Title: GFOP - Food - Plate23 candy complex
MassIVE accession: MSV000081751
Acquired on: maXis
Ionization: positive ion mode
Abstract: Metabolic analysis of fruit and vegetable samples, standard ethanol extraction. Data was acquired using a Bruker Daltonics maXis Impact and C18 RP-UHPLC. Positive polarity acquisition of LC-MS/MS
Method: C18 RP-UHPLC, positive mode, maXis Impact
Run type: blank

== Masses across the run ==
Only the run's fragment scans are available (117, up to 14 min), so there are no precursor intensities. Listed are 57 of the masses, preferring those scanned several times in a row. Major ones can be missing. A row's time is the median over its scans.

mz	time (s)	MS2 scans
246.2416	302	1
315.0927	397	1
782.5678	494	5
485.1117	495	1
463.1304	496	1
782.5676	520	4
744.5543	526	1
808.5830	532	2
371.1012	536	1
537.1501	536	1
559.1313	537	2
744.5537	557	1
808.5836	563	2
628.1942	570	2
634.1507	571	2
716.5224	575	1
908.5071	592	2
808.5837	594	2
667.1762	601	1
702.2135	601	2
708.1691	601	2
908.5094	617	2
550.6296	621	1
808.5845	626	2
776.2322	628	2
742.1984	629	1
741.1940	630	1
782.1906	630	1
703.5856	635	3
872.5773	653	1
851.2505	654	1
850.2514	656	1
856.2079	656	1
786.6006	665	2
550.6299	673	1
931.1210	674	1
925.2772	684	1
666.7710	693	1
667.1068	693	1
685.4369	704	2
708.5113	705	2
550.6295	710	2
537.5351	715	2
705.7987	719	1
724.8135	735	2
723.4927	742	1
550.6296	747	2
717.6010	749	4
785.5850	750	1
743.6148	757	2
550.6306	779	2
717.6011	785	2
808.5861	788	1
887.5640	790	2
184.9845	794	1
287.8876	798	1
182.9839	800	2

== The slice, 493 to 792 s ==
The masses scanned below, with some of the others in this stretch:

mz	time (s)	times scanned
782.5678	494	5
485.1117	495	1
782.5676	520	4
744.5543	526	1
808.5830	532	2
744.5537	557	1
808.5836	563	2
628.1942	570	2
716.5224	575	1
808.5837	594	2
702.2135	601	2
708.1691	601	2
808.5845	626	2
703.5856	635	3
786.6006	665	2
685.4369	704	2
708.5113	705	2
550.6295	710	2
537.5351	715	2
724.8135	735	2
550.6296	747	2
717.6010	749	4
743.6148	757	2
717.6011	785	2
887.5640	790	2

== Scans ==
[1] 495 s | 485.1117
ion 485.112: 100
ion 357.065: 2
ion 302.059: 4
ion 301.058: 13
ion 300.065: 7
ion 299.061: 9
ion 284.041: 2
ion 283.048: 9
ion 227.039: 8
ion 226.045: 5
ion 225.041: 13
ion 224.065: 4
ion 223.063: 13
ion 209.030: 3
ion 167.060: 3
Likely siloxane background ion.

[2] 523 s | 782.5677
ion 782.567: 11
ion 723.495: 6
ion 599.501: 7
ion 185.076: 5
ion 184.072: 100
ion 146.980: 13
The ion is C42H82NNaO8P+.
Peaks: 146.980: C2H5NaO4P+; 723.495: C39H73NaO8P+ (loss of C3H9N); 782.567: C42H82NNaO8P+ precursor

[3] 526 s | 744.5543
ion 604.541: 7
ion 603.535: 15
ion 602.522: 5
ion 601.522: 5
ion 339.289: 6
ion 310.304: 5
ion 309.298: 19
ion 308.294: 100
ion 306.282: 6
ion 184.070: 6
The ion is C41H79NO8P+.
Peaks: 308.294: C20H38NO+; 339.289: C21H39O3+; 602.522: C35H73NO4P+; 603.535: C39H71O4+

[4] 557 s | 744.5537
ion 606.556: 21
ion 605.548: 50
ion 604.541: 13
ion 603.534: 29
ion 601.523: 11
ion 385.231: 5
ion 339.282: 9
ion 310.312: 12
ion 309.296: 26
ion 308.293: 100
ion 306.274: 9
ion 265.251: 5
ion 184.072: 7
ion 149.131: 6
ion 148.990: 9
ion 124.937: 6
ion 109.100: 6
The ion is C41H79NO8P+.
Peaks: 109.100: C8H13+; 184.072: C5H15NO4P+; 265.251: C18H33O+; 308.293: C20H38NO+; 603.534: C39H71O4+; 604.541: C35H75NO4P+; 605.548: C39H73O4+

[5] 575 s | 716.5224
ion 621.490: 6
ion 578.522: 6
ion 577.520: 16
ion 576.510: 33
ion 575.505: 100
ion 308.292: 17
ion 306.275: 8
Lipid: PE 34:2 (C39H74NO8P, [M+H]+). Only the total of carbons and double bonds is known.
Peaks: 308.292: C20H38NO+; 575.505: C37H67O4+; 577.520: C37H69O4+

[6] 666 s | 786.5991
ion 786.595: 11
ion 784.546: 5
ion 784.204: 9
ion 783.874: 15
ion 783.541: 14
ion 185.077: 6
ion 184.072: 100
Level 3: PC 36:2 | C44H84NO8P | [M+H]+. Sum composition; the individual chains are not resolved.
Peaks: 184.072: C5H15NO4P+; 786.595: C44H85NO8P+ precursor

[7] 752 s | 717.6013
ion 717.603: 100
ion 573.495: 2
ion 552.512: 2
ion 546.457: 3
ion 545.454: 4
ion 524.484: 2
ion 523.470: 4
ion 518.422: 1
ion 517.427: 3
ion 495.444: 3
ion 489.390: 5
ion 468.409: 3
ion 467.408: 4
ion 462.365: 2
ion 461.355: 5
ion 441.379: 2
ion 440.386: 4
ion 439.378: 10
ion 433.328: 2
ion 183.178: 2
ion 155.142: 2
Ion C43H82NaO6+, likely [M+Na]+ of C43H82O6; structure open.
Peaks: 155.142: C10H19O+; 433.328: C25H46NaO4+; 439.378: C27H51O4+; 489.390: C29H54NaO4+; 545.454: C33H62NaO4+; 717.603: C43H82NaO6+ precursor

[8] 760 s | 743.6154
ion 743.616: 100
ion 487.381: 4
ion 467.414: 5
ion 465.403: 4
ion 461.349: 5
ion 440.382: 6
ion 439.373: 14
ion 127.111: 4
Ion C45H84NaO6+, likely [M+Na]+ of C45H84O6; structure open. Class: Glycerolipids.
Peaks: 127.111: C8H15O+; 439.373: C25H52NaO4+; 465.403: C31H54NaO+; 743.616: C45H84NaO6+ precursor

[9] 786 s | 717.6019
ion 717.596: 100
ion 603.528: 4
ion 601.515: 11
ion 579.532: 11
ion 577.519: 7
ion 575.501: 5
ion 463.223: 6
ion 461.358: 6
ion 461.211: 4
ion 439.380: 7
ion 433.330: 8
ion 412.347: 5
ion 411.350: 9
Ion C43H82NaO6+, likely [M+Na]+ of C43H82O6; structure open. Class: Glycerolipids.
Peaks: 461.358: C27H50NaO4+; 577.519: C37H69O4+; 601.515: C37H70NaO4+; 603.528: C37H72NaO4+; 717.596: C43H82NaO6+ precursor

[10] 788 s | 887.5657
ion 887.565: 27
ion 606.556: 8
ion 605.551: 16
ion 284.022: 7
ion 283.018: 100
Ion C45H85NaO13P+, likely [M+Na]+ of C45H85O13P; structure open.
Peaks: 283.018: C6H13NaO9P+; 605.551: C39H73O4+; 887.565: C45H85NaO13P+ precursor

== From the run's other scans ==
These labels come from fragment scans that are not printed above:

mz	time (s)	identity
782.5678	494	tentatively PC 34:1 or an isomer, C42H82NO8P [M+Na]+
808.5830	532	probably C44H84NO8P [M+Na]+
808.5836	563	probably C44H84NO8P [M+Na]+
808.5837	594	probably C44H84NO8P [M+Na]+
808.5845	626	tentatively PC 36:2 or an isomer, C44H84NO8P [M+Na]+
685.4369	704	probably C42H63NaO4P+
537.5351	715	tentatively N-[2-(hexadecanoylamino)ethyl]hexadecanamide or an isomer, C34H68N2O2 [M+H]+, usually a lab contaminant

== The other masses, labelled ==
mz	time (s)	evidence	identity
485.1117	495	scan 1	probably a siloxane background ion
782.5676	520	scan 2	C42H82NNaO8P+
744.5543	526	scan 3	C41H79NO8P+
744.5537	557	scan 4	C41H79NO8P+
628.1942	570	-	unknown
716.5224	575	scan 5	PE 34:2, C39H74NO8P [M+H]+
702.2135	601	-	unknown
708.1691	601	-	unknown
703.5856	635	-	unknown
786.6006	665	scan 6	PC 36:2, C44H84NO8P [M+H]+
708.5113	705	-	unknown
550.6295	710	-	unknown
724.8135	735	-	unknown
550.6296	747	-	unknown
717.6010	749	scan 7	probably C43H82O6 [M+Na]+
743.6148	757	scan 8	probably C45H84O6 [M+Na]+
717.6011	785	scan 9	probably C43H82O6 [M+Na]+
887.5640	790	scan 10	probably C45H85O13P [M+Na]+